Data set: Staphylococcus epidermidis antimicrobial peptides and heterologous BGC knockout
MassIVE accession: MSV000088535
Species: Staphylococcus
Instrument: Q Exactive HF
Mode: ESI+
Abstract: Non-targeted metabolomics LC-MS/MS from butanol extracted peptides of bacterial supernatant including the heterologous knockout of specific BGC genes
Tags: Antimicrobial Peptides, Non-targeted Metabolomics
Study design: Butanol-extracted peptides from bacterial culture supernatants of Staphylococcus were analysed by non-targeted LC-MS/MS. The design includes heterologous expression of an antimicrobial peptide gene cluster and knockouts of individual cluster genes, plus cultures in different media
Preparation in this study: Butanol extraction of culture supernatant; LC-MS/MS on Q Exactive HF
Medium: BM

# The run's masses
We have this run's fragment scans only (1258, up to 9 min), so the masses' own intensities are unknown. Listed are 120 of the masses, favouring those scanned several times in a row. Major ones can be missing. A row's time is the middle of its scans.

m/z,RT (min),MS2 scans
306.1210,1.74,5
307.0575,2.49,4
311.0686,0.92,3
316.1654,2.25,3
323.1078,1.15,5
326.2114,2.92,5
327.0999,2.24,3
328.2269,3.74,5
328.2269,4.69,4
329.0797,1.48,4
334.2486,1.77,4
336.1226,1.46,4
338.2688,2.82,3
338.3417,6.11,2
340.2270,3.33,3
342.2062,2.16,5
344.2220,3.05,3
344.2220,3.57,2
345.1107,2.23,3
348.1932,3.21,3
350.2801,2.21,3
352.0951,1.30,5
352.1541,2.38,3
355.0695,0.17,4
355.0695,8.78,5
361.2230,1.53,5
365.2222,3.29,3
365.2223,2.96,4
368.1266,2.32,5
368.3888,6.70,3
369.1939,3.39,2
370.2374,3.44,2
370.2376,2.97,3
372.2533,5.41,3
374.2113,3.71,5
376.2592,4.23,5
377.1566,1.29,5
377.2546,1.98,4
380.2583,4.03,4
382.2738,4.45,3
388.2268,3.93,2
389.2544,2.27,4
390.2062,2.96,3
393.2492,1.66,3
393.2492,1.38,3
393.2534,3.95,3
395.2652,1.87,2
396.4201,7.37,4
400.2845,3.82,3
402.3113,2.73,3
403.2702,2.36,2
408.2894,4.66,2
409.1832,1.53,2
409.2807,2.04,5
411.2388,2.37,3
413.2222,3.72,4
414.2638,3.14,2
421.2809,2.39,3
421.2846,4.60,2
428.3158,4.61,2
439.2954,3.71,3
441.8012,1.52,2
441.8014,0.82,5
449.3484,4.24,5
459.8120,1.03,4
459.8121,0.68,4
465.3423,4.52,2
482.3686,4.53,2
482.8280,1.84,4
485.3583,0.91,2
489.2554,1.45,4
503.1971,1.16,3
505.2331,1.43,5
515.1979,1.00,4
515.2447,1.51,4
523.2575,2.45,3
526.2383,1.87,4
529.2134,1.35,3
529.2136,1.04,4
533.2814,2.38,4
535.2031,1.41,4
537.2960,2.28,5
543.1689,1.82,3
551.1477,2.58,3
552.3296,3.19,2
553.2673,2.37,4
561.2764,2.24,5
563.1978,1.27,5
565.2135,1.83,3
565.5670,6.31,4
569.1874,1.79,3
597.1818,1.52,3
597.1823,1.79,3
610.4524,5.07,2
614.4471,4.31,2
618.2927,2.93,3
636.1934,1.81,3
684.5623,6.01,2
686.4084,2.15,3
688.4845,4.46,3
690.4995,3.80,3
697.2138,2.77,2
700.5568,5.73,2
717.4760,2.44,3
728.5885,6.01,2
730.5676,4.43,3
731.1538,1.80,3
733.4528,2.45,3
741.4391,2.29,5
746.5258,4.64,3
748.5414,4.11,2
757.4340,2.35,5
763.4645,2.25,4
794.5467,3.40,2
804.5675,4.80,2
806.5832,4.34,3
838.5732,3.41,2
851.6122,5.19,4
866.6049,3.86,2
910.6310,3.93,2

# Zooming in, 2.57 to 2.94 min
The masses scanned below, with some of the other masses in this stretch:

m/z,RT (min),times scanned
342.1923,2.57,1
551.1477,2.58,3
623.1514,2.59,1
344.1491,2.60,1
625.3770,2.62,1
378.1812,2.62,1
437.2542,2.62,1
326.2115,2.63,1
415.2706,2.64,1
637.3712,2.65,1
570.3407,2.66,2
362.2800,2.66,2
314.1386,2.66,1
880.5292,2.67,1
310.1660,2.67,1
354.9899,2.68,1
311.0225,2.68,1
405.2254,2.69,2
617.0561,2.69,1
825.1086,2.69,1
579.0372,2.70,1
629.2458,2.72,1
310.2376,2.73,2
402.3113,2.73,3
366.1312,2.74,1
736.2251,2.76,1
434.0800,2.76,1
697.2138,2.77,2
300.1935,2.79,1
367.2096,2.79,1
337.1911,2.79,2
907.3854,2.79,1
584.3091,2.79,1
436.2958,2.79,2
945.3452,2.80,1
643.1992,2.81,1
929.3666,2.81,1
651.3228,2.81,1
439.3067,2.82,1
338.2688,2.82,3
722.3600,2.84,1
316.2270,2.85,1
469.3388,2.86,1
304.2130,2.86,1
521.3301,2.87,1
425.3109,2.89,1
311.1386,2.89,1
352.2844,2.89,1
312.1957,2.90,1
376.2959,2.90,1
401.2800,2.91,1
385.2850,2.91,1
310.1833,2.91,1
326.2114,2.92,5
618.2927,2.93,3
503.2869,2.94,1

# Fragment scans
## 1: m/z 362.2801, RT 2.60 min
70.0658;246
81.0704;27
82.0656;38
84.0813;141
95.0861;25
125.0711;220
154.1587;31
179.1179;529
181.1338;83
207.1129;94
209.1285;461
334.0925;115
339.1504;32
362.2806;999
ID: Formula candidates: C21H36N3O2+ 0.64. If right, neutral C21H35N3O2, [M+H]+. If C21H36N3O2+: fragment formulas: 209.1285 C11H17N2O2+, 207.1129 C11H15N2O2+, 181.1338 C10H17N2O+, 179.1179 C10H15N2O+, 154.1587 C10H20N+, 125.0711 C6H9N2O+, 95.0861 C7H11+, 84.0813 C5H10N+, 82.0656 C5H8N+, 81.0704 C6H9+, 70.0658 C4H8N+.

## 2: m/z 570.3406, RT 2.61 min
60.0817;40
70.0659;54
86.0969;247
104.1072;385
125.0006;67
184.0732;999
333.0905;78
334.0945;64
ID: Tentatively the lipid LPC 18:1;O3 (C26H52NO10P, [M+H]+).
Assigned peaks:
- m/z 184.0732 C5H15NO4P+
- m/z 125.0006 C2H6O4P+
- m/z 104.1072 C5H14NO+
- m/z 86.0969 C5H12N+
- m/z 70.0659 C4H8N+
- m/z 60.0817 C3H10N+

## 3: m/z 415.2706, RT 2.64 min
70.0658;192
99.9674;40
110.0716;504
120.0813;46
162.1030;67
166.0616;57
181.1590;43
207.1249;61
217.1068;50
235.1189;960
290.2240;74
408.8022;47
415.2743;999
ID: Formula candidates: C23H35N4O3+ 0.64. If right, neutral C23H34N4O3, [M+H]+. If C23H35N4O3+: peaks explained: 290.2240 C17H28N3O+, 235.1189 C11H15N4O2+, 207.1249 C10H15N4O+, 181.1590 C12H21O+, 166.0616 C7H8N3O2+, 162.1030 C9H12N3+, 120.0813 C8H10N+, 110.0716 C5H8N3+, 70.0658 C4H8N+.

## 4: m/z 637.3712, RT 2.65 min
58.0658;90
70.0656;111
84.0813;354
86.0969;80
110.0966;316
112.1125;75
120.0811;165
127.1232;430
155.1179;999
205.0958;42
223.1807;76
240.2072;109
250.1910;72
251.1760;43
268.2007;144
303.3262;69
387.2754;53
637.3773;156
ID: By mass alone: 155.1179 C8H15N2O+, 127.1232 C7H15N2+, 120.0811 C8H10N+, 112.1125 C7H14N+, 110.0966 C7H12N+, 86.0969 C5H12N+, 84.0813 C5H10N+, 70.0656 C4H8N+.

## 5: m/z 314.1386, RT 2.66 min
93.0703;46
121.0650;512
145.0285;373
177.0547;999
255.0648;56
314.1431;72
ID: Putatively feruloyltyramine (C18H19NO4, [M+H]+): Oc1ccc(C=CC(=O)NCCc2ccc(O)cc2)cc1OC. Belongs to Benzenoids > Phenols.
Assigned peaks:
- m/z 314.1431 C18H20NO4+ precursor
- m/z 177.0547 C10H9O3+ feruloyl acylium
- m/z 145.0285 C9H5O2+
- m/z 121.0650 C8H9O+ (*CCc1ccc(O)cc1)
- m/z 93.0703 C7H9+

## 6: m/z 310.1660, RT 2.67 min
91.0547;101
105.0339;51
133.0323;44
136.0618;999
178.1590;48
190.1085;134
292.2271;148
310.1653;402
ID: Formula candidates: C17H20N5O+ 0.30. By mass alone: 136.0618 C5H6N5+, 91.0547 C7H7+.

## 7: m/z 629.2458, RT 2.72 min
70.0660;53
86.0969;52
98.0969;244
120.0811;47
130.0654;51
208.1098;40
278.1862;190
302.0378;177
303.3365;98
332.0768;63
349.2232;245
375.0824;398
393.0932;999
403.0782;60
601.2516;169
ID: Losses from the precursor: CO to 601.2516. By mass alone: 130.0654 C9H8N+, 98.0969 C6H12N+, 86.0969 C5H12N+.

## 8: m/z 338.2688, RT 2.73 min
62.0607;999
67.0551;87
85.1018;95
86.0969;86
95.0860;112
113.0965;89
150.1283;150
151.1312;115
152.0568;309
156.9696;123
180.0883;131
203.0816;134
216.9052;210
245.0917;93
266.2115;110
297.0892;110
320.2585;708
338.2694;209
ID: Likely formula C20H35NO3 ([M+H]+, ion C20H36NO3+).
Assigned peaks:
- m/z 338.2694 C20H36NO3+ precursor
- m/z 320.2585 C20H34NO2+ loss of H2O
- m/z 266.2115 C16H28NO2+ loss of C4H8O
- m/z 150.1283 C10H16N+
- m/z 113.0965 C7H13O+
- m/z 95.0860 C7H11+
- m/z 86.0969 C5H12N+
- m/z 85.1018 C6H13+
- m/z 67.0551 C5H7+
- m/z 62.0607 C2H8NO+

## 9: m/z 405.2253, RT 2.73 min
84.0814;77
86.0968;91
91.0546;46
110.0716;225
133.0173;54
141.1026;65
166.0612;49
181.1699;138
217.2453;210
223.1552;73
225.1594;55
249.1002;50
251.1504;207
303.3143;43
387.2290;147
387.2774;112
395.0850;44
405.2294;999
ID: By mass alone: 166.0612 C7H8N3O2+, 141.1026 C7H13N2O+, 110.0716 C5H8N3+, 91.0546 C7H7+, 86.0968 C5H12N+, 84.0814 C5H10N+.

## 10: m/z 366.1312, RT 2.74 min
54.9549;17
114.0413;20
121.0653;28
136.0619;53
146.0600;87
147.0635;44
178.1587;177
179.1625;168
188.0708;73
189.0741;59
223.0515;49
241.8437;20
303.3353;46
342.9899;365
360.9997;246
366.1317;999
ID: Tentative composition C19H21NNaO5+. This ion alone may not settle the call.

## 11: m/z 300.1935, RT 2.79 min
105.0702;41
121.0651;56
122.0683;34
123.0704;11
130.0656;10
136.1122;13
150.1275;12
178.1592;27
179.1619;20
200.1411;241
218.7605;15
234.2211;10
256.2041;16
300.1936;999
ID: Likely formula C17H27NO2 ([M+Na]+, ion C17H27NNaO2+).
Assigned peaks:
- m/z 300.1936 C17H27NNaO2+ precursor
- m/z 256.2041 C16H27NNa+ loss of CO2
- m/z 200.1411 C12H19NNa+
- m/z 178.1592 C12H20N+
- m/z 150.1275 C10H16N+
- m/z 136.1122 C9H14N+
- m/z 130.0656 C9H8N+
- m/z 121.0651 C8H9O+
- m/z 105.0702 C8H9+

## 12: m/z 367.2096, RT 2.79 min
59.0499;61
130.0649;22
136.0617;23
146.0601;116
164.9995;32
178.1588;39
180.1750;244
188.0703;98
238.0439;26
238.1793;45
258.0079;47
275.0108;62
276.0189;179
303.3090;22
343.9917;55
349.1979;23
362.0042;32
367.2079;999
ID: By mass alone: 146.0601 C9H8NO+, 136.0617 C5H6N5+.

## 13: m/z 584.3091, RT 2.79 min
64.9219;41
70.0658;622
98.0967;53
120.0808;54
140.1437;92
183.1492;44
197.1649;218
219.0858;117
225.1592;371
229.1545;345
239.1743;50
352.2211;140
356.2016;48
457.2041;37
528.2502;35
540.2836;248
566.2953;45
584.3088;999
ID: Likely formula C30H41N5O7 ([M+H]+, ion C30H42N5O7+). A better scan would help confirm this.
Assigned peaks:
- m/z 584.3088 C30H42N5O7+ precursor
- m/z 540.2836 C28H38N5O6+ loss of C2H4O
- m/z 356.2016 C25H26NO+
- m/z 229.1545 C11H21N2O3+
- m/z 225.1592 C10H19N5O+•
- m/z 197.1649 C11H21N2O+
- m/z 183.1492 C10H19N2O+
- m/z 140.1437 C9H18N+
- m/z 120.0808 C8H10N+
- m/z 98.0967 C6H12N+
- m/z 70.0658 C4H8N+

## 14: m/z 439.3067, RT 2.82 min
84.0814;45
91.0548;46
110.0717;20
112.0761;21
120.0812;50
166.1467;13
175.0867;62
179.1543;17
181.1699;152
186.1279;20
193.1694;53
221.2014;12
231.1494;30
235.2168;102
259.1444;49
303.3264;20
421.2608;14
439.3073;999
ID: Tentative composition C26H39N4O2+.
Assigned peaks:
- m/z 439.3073 C26H39N4O2+ precursor
- m/z 259.1444 C15H19N2O2+
- m/z 235.2168 C15H27N2+
- m/z 231.1494 C14H19N2O+
- m/z 221.2014 C14H25N2+
- m/z 186.1279 C13H16N+
- m/z 181.1699 C11H21N2+
- m/z 179.1543 C11H19N2+
- m/z 175.0867 C10H11N2O+
- m/z 120.0812 C8H10N+
- m/z 112.0761 C6H10NO+
- m/z 110.0717 C5H8N3+
- m/z 91.0548 C7H7+
- m/z 84.0814 C5H10N+

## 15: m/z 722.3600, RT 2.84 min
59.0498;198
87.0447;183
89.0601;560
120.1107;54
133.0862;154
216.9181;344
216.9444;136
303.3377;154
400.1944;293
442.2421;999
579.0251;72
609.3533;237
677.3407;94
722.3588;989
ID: By mass alone: 133.0862 C6H13O3+, 89.0601 C4H9O2+, 87.0447 C4H7O2+, 59.0498 C3H7O+.

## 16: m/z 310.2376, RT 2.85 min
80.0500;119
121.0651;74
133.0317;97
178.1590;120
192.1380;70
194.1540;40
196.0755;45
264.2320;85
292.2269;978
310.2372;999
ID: The ion is C18H32NO3+.

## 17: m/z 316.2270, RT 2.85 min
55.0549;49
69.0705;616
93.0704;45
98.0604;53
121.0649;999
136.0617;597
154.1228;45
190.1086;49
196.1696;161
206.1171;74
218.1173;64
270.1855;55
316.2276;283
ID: The ion is C20H30NO2+.
Assigned peaks:
- m/z 316.2276 C20H30NO2+ precursor
- m/z 270.1855 C18H24NO+ loss of C2H6O
- m/z 218.1173 C13H16NO2+ loss of C7H14
- m/z 196.1696 C12H22NO+
- m/z 154.1228 C9H16NO+
- m/z 121.0649 C8H9O+
- m/z 98.0604 C5H8NO+
- m/z 93.0704 C7H9+
- m/z 69.0705 C5H9+
- m/z 55.0549 C4H7+

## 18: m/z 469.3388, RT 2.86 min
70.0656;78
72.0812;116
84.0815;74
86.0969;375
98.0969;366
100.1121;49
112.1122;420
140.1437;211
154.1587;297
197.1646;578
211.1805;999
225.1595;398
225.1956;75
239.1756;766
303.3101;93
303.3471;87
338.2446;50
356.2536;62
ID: By mass alone: 140.1437 C9H18N+, 112.1122 C7H14N+, 98.0969 C6H12N+, 86.0969 C5H12N+, 72.0812 C4H10N+, 70.0656 C4H8N+.

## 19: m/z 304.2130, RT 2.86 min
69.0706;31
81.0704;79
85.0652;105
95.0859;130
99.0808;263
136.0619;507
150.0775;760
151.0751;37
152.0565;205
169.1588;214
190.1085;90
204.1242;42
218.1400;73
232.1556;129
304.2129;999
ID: Formula candidates: C16H26N5O+ 0.38. By mass alone: 169.1588 C11H21O+, 150.0775 C6H8N5+, 136.0619 C5H6N5+, 99.0808 C6H11O+, 95.0859 C7H11+, 85.0652 C5H9O+, 81.0704 C6H9+.

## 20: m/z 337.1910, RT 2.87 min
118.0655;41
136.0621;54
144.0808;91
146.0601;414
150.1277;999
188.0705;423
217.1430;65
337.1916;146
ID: The ion is C21H25N2O2+.
Assigned peaks:
- m/z 337.1916 C21H25N2O2+ precursor
- m/z 188.0705 C11H10NO2+
- m/z 150.1277 C10H16N+
- m/z 146.0601 C9H8NO+
- m/z 144.0808 C10H10N+
- m/z 118.0655 C8H8N+

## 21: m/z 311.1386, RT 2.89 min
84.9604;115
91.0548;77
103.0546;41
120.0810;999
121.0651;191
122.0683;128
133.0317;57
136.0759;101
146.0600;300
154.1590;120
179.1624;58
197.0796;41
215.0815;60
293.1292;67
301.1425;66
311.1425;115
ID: Likely formula C18H18N2O3 ([M+H]+, ion C18H19N2O3+).
Assigned peaks:
- m/z 311.1425 C18H19N2O3+ precursor
- m/z 293.1292 C18H17N2O2+ loss of H2O
- m/z 215.0815 C12H11N2O2+ loss of C6H8O
- m/z 146.0600 C9H8NO+
- m/z 136.0759 C8H10NO+
- m/z 121.0651 C8H9O+
- m/z 120.0810 C8H10N+
- m/z 103.0546 C8H7+
- m/z 91.0548 C7H7+

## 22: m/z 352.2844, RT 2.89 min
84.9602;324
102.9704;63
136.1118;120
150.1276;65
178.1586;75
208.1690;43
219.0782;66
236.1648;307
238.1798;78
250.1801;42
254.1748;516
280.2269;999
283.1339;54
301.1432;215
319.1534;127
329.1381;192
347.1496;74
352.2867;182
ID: The ion is C21H38NO3+.
Assigned peaks:
- m/z 352.2867 C21H38NO3+ precursor
- m/z 280.2269 C17H30NO2+ loss of C4H8O
- m/z 254.1748 C14H24NO3+ loss of C7H14
- m/z 250.1801 C15H24NO2+
- m/z 238.1798 C14H24NO2+
- m/z 236.1648 C14H22NO2+
- m/z 178.1586 C12H20N+
- m/z 150.1276 C10H16N+
- m/z 136.1118 C9H14N+

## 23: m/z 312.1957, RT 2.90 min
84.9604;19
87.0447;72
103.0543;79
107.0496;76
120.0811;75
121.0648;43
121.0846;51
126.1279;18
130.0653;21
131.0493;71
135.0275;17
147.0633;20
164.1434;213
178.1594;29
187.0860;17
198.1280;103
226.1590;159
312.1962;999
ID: Likely formula C20H25NO2 ([M+H]+, ion C20H26NO2+).
Assigned peaks:
- m/z 312.1962 C20H26NO2+ precursor
- m/z 226.1590 C16H20N+ loss of C4H6O2
- m/z 198.1280 C14H16N+
- m/z 178.1594 C12H20N+
- m/z 164.1434 C11H18N+
- m/z 131.0493 C9H7O+
- m/z 130.0653 C9H8N+
- m/z 126.1279 C8H16N+
- m/z 121.0648 C8H9O+
- m/z 120.0811 C8H10N+
- m/z 107.0496 C7H7O+
- m/z 103.0543 C8H7+
- m/z 87.0447 C4H7O2+

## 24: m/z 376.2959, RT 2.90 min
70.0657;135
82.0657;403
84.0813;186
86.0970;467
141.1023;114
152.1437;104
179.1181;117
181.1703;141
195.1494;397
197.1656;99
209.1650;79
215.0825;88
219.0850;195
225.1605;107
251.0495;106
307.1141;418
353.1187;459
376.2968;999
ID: Tentative composition C22H38N3O2+. This ion alone may not settle the call.
Assigned peaks:
- m/z 376.2968 C22H38N3O2+ precursor
- m/z 225.1605 C12H21N2O2+
- m/z 209.1650 C12H21N2O+
- m/z 197.1656 C11H21N2O+
- m/z 195.1494 C11H19N2O+
- m/z 181.1703 C11H21N2+
- m/z 179.1181 C10H15N2O+
- m/z 152.1437 C10H18N+
- m/z 141.1023 C7H13N2O+
- m/z 86.0970 C5H12N+
- m/z 84.0813 C5H10N+
- m/z 82.0657 C5H8N+
- m/z 70.0657 C4H8N+

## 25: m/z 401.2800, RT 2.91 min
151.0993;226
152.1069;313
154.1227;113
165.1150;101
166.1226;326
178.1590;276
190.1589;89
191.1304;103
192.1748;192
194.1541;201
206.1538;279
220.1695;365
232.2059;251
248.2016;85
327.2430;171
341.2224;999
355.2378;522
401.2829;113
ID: Likely formula C24H36N2O3 ([M+H]+, ion C24H37N2O3+).
Assigned peaks:
- m/z 401.2829 C24H37N2O3+ precursor
- m/z 341.2224 C21H29N2O2+ loss of C3H8O
- m/z 327.2430 C21H31N2O+ loss of C3H6O2
- m/z 248.2016 C16H26NO+
- m/z 232.2059 C16H26N+
- m/z 220.1695 C14H22NO+
- m/z 206.1538 C13H20NO+
- m/z 194.1541 C12H20NO+
- m/z 192.1748 C13H22N+
- m/z 191.1304 C12H17NO+•
- m/z 190.1589 C13H20N+
- m/z 178.1590 C12H20N+
- m/z 166.1226 C10H16NO+
- m/z 165.1150 C10H15NO+•
- m/z 154.1227 C9H16NO+
- m/z 152.1069 C9H14NO+
- m/z 151.0993 C9H13NO+•

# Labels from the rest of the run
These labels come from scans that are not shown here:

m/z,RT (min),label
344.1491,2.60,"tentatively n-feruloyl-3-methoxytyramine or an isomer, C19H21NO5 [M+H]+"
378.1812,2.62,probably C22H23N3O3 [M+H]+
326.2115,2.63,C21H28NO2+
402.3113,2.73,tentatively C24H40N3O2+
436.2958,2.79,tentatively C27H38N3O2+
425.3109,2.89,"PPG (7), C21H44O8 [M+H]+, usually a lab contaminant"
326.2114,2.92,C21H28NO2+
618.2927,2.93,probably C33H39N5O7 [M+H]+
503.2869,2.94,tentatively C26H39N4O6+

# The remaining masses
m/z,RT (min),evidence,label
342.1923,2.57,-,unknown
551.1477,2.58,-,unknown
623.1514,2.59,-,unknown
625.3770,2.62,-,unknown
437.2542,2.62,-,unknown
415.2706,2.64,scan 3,unknown
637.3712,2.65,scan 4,unknown
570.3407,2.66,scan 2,"tentatively LPC 18:1;O3, C26H52NO10P [M+H]+"
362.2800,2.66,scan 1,unknown
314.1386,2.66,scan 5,"putatively feruloyltyramine, C18H19NO4 [M+H]+"
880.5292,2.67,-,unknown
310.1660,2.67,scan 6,unknown
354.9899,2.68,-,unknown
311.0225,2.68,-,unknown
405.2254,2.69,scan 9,unknown
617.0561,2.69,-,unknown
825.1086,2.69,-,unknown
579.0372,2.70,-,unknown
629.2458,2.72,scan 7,unknown
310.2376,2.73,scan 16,probably C18H32NO3+
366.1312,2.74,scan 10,tentatively C19H21NNaO5+
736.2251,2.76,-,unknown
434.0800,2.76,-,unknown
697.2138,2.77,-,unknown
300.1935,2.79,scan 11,probably C17H27NO2 [M+Na]+
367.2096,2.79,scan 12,unknown
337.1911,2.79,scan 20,C21H25N2O2+
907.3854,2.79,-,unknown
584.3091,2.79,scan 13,probably C30H41N5O7 [M+H]+
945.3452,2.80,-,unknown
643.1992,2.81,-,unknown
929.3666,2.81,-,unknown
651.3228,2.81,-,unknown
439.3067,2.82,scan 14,tentatively C26H39N4O2+
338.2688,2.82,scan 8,probably C20H35NO3 [M+H]+
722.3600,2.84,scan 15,unknown
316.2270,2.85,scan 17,C20H30NO2+
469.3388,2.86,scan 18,unknown
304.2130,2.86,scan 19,unknown
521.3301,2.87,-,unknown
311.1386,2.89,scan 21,probably C18H18N2O3 [M+H]+
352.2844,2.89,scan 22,C21H38NO3+
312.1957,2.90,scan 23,probably C20H25NO2 [M+H]+
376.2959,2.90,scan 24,tentatively C22H38N3O2+
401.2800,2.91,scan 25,probably C24H36N2O3 [M+H]+
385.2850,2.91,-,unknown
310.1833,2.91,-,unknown